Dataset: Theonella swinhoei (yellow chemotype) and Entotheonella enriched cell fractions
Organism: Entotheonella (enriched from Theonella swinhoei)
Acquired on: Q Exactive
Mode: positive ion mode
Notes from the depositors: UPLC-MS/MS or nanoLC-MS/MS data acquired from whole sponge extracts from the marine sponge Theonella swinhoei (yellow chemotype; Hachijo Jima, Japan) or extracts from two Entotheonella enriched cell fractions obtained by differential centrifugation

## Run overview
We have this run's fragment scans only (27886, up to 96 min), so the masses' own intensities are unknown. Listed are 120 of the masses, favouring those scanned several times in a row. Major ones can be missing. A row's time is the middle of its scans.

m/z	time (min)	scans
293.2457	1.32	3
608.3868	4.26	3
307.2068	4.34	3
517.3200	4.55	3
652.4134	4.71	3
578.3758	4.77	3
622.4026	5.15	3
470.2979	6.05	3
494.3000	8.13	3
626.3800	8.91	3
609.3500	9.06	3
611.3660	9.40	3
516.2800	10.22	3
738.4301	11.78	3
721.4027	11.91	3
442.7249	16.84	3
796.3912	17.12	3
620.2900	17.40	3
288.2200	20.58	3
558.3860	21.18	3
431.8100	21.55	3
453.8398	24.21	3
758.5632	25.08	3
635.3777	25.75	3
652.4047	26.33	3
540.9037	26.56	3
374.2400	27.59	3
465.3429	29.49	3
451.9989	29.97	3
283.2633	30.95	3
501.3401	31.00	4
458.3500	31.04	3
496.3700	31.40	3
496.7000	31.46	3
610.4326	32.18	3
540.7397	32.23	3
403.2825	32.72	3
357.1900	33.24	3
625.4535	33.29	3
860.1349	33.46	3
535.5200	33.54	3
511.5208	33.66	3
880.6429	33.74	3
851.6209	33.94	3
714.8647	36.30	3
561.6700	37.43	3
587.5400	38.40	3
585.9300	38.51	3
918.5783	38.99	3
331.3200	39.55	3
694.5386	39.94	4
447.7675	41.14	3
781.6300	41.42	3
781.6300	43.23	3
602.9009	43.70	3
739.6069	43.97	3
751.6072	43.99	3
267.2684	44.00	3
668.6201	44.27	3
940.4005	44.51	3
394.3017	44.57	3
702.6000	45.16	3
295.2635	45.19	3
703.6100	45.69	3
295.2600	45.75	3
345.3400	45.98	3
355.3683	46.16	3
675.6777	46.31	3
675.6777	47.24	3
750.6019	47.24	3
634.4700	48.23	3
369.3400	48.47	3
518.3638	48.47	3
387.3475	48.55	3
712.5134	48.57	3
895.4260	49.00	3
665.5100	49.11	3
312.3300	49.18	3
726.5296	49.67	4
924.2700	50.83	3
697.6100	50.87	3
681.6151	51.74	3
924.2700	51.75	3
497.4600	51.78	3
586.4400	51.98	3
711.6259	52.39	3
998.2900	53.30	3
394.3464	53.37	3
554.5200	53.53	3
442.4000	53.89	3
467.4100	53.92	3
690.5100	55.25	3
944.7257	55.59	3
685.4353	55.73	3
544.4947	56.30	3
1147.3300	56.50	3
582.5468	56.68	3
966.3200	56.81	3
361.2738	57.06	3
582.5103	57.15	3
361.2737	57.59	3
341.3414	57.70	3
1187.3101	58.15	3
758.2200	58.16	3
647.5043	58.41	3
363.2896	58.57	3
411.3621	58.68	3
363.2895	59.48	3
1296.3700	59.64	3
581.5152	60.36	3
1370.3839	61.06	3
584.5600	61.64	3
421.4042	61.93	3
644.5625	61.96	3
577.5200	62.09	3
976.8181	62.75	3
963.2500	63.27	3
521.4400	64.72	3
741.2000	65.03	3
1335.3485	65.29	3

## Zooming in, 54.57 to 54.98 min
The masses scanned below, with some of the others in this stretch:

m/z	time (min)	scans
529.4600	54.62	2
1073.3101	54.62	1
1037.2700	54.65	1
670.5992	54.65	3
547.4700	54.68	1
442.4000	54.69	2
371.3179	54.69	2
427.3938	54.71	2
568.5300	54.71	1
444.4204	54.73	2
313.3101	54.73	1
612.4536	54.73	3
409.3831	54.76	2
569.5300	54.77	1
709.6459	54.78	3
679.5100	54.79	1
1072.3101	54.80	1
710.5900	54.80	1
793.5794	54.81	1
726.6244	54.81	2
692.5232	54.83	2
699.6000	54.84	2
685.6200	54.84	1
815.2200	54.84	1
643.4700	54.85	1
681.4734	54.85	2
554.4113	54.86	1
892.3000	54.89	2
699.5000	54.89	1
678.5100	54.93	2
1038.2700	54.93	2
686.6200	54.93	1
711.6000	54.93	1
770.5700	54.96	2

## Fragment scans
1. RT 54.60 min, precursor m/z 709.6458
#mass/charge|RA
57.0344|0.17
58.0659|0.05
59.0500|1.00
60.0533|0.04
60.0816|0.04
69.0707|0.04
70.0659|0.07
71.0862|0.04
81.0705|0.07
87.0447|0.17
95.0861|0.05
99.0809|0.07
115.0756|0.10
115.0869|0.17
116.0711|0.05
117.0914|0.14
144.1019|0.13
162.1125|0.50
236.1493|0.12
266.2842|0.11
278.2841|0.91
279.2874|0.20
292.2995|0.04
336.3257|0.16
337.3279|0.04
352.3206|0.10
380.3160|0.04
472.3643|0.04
Fragments with one fitting formula: 117.0914 C6H13O2+, 115.0869 C5H11N2O+, 115.0756 C6H11O2+, 99.0809 C6H11O+, 87.0447 C4H7O2+, 81.0705 C6H9+, 70.0659 C4H8N+, 59.0500 C3H7O+.

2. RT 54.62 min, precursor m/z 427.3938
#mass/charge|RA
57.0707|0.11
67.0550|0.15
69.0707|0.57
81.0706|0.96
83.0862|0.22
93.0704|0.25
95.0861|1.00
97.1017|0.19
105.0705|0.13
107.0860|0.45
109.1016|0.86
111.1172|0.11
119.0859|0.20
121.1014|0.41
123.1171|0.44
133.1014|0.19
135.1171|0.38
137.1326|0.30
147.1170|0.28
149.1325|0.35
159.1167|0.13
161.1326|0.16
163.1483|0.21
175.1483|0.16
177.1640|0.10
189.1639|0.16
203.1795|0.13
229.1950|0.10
Level 3: C30H50O | [M+H]+ | lanosterol or isomer | CC(C)=CCCC(C)C1CCC2(C)C3=C(CCC12C)C1(C)CCC(O)C(C)(C)C1CC3. Class: Prenol lipids.
Peak assignments:
  69.0707 C5H9+
  81.0706 C6H9+
  93.0704 C7H9+
  95.0861 C7H11+
  105.0705 C8H9+
  107.0860 C8H11+
  109.1016 C8H13+
  119.0859 C9H11+
  121.1014 C9H13+
  123.1171 C9H15+
  135.1171 C10H15+
  147.1170 C11H15+
  149.1325 C11H17+
  161.1326 C12H17+
  203.1795 C15H23+

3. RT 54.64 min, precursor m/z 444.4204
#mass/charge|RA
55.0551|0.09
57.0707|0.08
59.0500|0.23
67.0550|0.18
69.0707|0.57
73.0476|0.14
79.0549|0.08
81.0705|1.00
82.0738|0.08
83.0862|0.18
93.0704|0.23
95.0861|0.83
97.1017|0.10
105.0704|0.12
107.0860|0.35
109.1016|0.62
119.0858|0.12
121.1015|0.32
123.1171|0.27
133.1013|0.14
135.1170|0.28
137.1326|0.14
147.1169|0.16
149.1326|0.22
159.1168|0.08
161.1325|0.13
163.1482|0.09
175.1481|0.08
Tentative: 3-Epilupeol (C30H50O, [M+NH4]+), C=C(C)C1CCC2(C)CCC3(C)C(CCC4C5(C)CCC(O)C(C)(C)C5CCC43C)C12, or a close isomer.
Peak assignments:
  55.0551 C4H7+
  57.0707 C4H9+
  59.0500 C3H7O+
  67.0550 C5H7+
  69.0707 C5H9+
  79.0549 C6H7+
  81.0705 C6H9+
  83.0862 C6H11+
  93.0704 C7H9+
  95.0861 C7H11+
  105.0704 C8H9+
  107.0860 C8H11+
  109.1016 C8H13+
  119.0858 C9H11+
  121.1015 C9H13+
  123.1171 C9H15+
  135.1170 C10H15+
  147.1169 C11H15+
  149.1326 C11H17+
  159.1168 C12H15+
  161.1325 C12H17+
  175.1481 C13H19+

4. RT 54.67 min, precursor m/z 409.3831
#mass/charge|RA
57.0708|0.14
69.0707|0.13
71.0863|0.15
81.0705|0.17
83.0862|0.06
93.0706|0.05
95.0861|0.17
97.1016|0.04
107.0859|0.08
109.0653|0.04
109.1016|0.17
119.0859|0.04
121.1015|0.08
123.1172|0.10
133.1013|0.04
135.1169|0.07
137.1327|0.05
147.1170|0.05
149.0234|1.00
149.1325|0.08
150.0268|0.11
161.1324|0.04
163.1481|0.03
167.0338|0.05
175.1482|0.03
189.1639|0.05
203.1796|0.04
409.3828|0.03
Fragments with one fitting formula: 149.1325 C11H17+, 147.1170 C11H15+, 137.1327 C10H17+, 135.1169 C10H15+, 123.1172 C9H15+, 121.1015 C9H13+, 109.1016 C8H13+, 107.0859 C8H11+, 95.0861 C7H11+, 83.0862 C6H11+, 81.0705 C6H9+, 71.0863 C5H11+, 69.0707 C5H9+.

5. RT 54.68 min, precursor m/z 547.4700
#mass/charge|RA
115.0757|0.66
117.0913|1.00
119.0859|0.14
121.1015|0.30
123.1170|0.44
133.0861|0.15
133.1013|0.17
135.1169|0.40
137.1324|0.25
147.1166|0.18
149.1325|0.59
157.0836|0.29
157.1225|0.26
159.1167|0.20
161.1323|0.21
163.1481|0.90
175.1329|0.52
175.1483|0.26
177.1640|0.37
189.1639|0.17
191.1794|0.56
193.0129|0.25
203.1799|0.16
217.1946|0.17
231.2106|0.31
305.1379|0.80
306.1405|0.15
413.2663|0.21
Fragments with one fitting formula: 149.1325 C11H17+, 135.1169 C10H15+, 123.1170 C9H15+, 121.1015 C9H13+, 119.0859 C9H11+, 117.0913 C6H13O2+, 115.0757 C6H11O2+.

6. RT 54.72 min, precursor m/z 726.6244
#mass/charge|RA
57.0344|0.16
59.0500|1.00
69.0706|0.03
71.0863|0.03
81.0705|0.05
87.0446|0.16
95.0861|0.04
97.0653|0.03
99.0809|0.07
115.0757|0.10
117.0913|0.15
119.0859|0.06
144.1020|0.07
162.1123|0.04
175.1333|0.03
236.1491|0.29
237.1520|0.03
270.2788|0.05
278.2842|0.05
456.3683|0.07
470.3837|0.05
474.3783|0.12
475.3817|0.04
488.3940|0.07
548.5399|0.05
DGTS or DGTA betaine lipid; DGTS 33:0; C43H83NO7; [M+H]+.
Peak assignments:
  57.0344 C3H5O+
  59.0500 C3H7O+
  81.0705 C6H9+
  87.0446 C4H7O2+
  95.0861 C7H11+
  99.0809 C6H11O+
  115.0757 C6H11O2+
  117.0913 C6H13O2+
  119.0859 C9H11+
  144.1020 C7H14NO2+

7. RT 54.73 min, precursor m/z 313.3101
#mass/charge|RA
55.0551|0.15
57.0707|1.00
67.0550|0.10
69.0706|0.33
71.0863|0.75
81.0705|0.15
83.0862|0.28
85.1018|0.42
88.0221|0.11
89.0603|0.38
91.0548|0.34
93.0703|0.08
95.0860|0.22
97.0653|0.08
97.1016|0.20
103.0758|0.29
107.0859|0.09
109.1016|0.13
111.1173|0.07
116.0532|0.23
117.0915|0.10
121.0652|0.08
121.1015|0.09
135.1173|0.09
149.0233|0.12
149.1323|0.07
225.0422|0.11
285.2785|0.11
Fragments with one fitting formula: 117.0915 C6H13O2+, 111.1173 C8H15+, 109.1016 C8H13+, 107.0859 C8H11+, 103.0758 C5H11O2+, 97.1016 C7H13+, 97.0653 C6H9O+, 95.0860 C7H11+, 93.0703 C7H9+, 91.0548 C7H7+, 89.0603 C4H9O2+, 85.1018 C6H13+, 83.0862 C6H11+, 81.0705 C6H9+, 71.0863 C5H11+, 69.0706 C5H9+, 67.0550 C5H7+. Often a marker: 91.0548 (benzyl or tropylium), 89.0603 (polyethylene glycol unit); isomers are possible.

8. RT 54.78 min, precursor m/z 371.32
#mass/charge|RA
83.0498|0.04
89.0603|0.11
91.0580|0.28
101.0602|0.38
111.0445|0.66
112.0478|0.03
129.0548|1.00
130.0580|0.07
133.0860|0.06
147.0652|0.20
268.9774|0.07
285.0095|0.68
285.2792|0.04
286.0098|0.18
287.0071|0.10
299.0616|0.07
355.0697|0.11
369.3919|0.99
Likely siloxane background ion. Estimated probability 0.95.

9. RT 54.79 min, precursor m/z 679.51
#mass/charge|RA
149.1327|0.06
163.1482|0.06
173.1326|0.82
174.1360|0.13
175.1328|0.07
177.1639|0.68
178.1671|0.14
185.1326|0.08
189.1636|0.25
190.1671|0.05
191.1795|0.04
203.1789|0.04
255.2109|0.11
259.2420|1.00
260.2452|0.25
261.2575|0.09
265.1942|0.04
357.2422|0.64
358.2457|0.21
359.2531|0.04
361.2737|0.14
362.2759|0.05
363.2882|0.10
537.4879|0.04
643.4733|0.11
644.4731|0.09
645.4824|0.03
Ion formula probably C43H68NO5+. What was isolated is the M+1 isotope of that ion.

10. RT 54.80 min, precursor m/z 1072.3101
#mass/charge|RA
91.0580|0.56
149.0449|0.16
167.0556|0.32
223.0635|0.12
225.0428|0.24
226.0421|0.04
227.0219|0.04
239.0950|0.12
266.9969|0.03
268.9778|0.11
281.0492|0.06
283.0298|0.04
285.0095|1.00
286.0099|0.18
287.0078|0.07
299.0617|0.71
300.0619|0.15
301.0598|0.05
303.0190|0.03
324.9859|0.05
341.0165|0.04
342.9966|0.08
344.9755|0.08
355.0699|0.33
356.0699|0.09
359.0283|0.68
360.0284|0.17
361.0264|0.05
Likely siloxane background ion. Estimated probability 0.95.

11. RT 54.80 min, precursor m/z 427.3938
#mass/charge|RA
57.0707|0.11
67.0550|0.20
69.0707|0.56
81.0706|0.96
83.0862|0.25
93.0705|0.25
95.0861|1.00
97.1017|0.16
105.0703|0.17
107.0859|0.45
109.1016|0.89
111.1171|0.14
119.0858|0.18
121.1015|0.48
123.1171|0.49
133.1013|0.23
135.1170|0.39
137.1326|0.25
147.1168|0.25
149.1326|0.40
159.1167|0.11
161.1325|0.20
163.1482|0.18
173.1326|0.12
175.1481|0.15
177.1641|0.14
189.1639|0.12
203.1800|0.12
Tentative: lanosterol (C30H50O, [M+H]+), C12=C(CCC3C1(C)CCC(O)C3(C)C)C1(C)CCC(C(C)CCC=C(C)C)C1(C)CC2, or a close isomer. Belongs to Lipids and lipid-like molecules > Prenol lipids.
Peak assignments:
  67.0550 C5H7+
  69.0707 C5H9+
  81.0706 C6H9+
  93.0705 C7H9+
  95.0861 C7H11+
  105.0703 C8H9+
  107.0859 C8H11+
  109.1016 C8H13+
  119.0858 C9H11+
  121.1015 C9H13+
  123.1171 C9H15+
  135.1170 C10H15+
  147.1168 C11H15+
  149.1326 C11H17+
  161.1325 C12H17+

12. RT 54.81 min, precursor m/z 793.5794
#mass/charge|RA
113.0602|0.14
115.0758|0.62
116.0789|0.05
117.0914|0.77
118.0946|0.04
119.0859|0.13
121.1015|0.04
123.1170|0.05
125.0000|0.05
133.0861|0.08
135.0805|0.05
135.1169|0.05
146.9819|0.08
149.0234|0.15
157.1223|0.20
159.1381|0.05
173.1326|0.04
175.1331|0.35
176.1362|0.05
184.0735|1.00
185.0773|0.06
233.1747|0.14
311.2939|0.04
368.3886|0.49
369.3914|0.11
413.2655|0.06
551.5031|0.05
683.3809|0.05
Fragments with one fitting formula: 123.1170 C9H15+, 119.0859 C9H11+, 117.0914 C6H13O2+, 115.0758 C6H11O2+, 113.0602 C6H9O2+.

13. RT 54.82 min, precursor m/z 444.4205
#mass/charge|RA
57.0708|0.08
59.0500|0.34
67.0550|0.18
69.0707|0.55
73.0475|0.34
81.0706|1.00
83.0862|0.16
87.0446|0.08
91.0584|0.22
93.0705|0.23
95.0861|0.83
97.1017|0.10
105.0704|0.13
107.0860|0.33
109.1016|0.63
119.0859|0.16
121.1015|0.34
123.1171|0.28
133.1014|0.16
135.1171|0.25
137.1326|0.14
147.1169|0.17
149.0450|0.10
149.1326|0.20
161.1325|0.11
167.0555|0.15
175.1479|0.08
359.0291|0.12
Tentative: 3-Epilupeol (C30H50O, [M+NH4]+), C12CCC3(C)C(CCC4C5C(C(=C)C)CCC5(C)CCC43C)C1(C)CCC(O)C2(C)C, or a close isomer. Class: Prenol lipids.
Peak assignments:
  57.0708 C4H9+
  59.0500 C3H7O+
  67.0550 C5H7+
  69.0707 C5H9+
  81.0706 C6H9+
  83.0862 C6H11+
  93.0705 C7H9+
  95.0861 C7H11+
  105.0704 C8H9+
  107.0860 C8H11+
  109.1016 C8H13+
  119.0859 C9H11+
  121.1015 C9H13+
  123.1171 C9H15+
  135.1171 C10H15+
  147.1169 C11H15+
  149.1326 C11H17+
  161.1325 C12H17+
  175.1479 C13H19+

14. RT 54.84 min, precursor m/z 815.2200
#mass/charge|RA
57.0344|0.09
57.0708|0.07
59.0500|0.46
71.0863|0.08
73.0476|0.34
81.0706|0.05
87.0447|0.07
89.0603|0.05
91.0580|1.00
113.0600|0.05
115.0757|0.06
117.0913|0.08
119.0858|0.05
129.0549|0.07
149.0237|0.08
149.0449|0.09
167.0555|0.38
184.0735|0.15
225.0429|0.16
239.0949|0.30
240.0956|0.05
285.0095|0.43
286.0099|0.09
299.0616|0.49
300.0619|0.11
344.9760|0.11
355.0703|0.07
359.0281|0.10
Fragments with one fitting formula: 129.0549 C6H9O3+, 119.0858 C9H11+, 117.0913 C6H13O2+, 115.0757 C6H11O2+, 113.0600 C6H9O2+, 89.0603 C4H9O2+, 87.0447 C4H7O2+, 81.0706 C6H9+, 71.0863 C5H11+, 59.0500 C3H7O+.

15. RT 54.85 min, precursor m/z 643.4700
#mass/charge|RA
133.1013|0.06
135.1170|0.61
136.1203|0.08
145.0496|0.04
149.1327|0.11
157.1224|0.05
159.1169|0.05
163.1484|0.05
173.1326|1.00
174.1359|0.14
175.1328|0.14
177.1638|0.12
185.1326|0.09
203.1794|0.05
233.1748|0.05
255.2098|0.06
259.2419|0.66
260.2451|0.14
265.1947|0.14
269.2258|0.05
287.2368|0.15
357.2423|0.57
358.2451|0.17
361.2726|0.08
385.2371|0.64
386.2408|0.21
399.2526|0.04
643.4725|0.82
Fragments with one fitting formula: 149.1327 C11H17+, 135.1170 C10H15+.

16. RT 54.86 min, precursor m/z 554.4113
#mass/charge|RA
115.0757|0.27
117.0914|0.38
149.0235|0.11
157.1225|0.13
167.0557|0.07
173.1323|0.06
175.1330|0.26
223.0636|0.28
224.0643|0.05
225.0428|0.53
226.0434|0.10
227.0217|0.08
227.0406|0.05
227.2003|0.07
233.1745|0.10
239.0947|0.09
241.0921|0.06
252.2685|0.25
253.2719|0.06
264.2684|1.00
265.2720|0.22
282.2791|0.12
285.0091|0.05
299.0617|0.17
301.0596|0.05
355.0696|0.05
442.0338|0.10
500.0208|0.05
Fragments with one fitting formula: 117.0914 C6H13O2+, 115.0757 C6H11O2+.

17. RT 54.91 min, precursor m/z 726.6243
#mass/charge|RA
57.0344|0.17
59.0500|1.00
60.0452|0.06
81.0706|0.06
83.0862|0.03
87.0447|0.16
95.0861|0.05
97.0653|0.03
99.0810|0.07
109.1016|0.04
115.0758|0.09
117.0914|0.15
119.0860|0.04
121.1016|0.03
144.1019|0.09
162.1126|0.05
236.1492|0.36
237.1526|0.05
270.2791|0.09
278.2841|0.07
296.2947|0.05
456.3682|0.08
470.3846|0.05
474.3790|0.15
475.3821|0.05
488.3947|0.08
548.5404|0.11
Level 3: DGTS 33:0 | C43H83NO7 | [M+H]+. Only the total of carbons and double bonds is known.
Peak assignments:
  57.0344 C3H5O+
  59.0500 C3H7O+
  60.0452 C2H6NO+
  81.0706 C6H9+
  87.0447 C4H7O2+
  95.0861 C7H11+
  99.0810 C6H11O+
  115.0758 C6H11O2+
  117.0914 C6H13O2+
  144.1019 C7H14NO2+
  162.1126 C7H16NO3+
  470.3846 C27H52NO5+
  548.5404 C36H70NO2+ (loss of C7H14O5)

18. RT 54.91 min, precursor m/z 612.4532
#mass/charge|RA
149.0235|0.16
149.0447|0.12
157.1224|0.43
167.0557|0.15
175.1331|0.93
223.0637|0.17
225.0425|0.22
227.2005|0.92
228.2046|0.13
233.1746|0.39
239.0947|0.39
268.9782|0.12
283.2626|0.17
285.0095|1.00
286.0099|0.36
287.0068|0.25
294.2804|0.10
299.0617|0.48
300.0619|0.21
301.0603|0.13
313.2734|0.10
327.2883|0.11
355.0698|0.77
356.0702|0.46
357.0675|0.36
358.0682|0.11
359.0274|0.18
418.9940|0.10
Likely siloxane background ion. A better scan would help confirm this. Estimated probability 0.93.

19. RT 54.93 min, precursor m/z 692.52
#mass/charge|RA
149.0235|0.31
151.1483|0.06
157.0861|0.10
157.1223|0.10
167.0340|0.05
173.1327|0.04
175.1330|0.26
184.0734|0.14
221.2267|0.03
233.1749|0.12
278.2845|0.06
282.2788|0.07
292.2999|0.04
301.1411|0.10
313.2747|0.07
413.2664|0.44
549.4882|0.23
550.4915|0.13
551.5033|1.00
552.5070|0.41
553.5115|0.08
Formula only (level 4): ion C37H75NO8P+; adduct uncertain.
Peak assignments:
  151.1483 C11H19+
  157.0861 C8H13O3+
  157.1223 C9H17O2+
  167.0340 C8H7O4+
  173.1327 C13H17+
  184.0734 C5H15NO4P+
  233.1749 C12H25O4+
  278.2845 C19H36N+
  313.2747 C19H37O3+
  549.4882 C35H65O4+

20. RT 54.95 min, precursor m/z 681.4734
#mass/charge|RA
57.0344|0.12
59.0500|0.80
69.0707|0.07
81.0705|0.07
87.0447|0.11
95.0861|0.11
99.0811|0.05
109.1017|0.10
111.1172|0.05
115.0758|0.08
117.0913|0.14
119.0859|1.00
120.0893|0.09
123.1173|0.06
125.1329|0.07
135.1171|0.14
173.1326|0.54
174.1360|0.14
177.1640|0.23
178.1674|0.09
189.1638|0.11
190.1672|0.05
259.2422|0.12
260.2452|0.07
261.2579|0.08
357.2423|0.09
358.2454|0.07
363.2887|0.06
Fragments with one fitting formula: 173.1326 C13H17+, 135.1171 C10H15+, 125.1329 C9H17+, 123.1173 C9H15+, 119.0859 C9H11+, 117.0913 C6H13O2+, 115.0758 C6H11O2+, 111.1172 C8H15+, 109.1017 C8H13+, 99.0811 C6H11O+, 95.0861 C7H11+, 87.0447 C4H7O2+, 81.0705 C6H9+, 69.0707 C5H9+.

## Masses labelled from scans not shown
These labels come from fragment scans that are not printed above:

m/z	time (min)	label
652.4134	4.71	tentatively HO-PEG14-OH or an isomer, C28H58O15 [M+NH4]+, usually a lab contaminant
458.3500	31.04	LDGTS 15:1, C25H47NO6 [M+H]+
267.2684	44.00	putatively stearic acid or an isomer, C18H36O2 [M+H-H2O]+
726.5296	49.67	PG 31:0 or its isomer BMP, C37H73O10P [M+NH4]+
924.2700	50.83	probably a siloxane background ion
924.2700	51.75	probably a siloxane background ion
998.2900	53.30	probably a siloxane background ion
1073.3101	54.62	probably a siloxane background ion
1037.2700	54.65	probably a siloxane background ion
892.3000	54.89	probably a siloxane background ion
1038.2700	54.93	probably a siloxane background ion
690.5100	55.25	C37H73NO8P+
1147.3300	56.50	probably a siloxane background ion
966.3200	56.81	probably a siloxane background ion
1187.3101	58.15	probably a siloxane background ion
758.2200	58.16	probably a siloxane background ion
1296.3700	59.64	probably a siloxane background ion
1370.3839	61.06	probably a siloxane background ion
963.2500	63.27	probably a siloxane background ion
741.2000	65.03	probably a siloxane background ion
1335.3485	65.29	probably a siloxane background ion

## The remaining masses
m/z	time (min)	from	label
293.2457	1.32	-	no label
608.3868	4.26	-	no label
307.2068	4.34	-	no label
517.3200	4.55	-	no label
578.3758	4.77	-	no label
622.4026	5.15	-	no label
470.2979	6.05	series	likely an ethoxylated polymer, in a series 44.026 Da apart in neutral mass
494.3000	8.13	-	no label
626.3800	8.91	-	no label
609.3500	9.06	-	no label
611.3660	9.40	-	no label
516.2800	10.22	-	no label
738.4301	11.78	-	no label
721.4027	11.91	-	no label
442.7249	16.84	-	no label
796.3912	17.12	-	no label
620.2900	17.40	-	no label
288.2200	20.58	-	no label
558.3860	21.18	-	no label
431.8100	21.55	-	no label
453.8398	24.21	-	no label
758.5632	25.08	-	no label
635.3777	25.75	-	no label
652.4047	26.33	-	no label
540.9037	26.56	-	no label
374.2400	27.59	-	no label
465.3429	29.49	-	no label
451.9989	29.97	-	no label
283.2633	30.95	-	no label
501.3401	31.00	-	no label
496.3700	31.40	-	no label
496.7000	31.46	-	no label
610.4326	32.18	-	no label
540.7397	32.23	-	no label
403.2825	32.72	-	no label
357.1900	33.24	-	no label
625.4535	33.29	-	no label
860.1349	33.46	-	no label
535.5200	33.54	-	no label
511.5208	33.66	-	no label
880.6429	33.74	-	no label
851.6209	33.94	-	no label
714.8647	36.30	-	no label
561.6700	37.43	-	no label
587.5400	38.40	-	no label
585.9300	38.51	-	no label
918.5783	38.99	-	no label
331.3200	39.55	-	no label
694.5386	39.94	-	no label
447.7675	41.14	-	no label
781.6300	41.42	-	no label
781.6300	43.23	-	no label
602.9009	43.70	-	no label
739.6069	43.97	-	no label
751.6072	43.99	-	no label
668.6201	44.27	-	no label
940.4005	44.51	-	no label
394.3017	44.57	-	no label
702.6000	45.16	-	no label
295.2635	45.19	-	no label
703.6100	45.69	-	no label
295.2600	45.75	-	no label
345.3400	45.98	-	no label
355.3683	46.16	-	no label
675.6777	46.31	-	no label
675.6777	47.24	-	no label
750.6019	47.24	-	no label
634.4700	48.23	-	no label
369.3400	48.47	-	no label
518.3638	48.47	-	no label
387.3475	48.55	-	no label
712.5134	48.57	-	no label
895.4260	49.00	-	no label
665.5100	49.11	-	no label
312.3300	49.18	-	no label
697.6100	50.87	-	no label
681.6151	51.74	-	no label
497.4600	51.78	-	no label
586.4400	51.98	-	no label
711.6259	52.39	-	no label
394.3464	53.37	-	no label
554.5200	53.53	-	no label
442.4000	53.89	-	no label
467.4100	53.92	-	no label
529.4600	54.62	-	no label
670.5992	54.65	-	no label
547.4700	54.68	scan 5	no label
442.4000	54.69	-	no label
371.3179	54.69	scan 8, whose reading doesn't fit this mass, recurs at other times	no label (perhaps background, or a peak's tail)
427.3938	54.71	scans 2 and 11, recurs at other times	tentatively lanosterol or an isomer, C30H50O [M+H]+ (perhaps background, or a peak's tail)
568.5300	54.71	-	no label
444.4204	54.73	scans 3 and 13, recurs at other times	tentatively 3-Epilupeol or an isomer, C30H50O [M+NH4]+ (perhaps background, or a peak's tail)
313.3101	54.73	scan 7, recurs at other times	no label (perhaps background, or a peak's tail)
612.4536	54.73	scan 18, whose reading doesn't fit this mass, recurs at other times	no label (perhaps background, or a peak's tail)
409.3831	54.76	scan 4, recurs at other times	no label (perhaps background, or a peak's tail)
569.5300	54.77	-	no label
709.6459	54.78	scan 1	no label
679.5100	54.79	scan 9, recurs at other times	perhaps an isotope peak of C43H68NO5+ (perhaps background, or a peak's tail)
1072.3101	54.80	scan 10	probably a siloxane background ion
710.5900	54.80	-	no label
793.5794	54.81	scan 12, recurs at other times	no label (perhaps background, or a peak's tail)
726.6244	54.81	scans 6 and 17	DGTS 33:0, C43H83NO7 [M+H]+
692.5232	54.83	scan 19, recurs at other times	C37H75NO8P+ (perhaps background, or a peak's tail)
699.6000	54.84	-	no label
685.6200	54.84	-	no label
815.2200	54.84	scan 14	no label
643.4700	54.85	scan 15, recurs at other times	no label (perhaps background, or a peak's tail)
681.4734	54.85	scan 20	no label
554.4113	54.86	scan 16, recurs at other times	no label (perhaps background, or a peak's tail)
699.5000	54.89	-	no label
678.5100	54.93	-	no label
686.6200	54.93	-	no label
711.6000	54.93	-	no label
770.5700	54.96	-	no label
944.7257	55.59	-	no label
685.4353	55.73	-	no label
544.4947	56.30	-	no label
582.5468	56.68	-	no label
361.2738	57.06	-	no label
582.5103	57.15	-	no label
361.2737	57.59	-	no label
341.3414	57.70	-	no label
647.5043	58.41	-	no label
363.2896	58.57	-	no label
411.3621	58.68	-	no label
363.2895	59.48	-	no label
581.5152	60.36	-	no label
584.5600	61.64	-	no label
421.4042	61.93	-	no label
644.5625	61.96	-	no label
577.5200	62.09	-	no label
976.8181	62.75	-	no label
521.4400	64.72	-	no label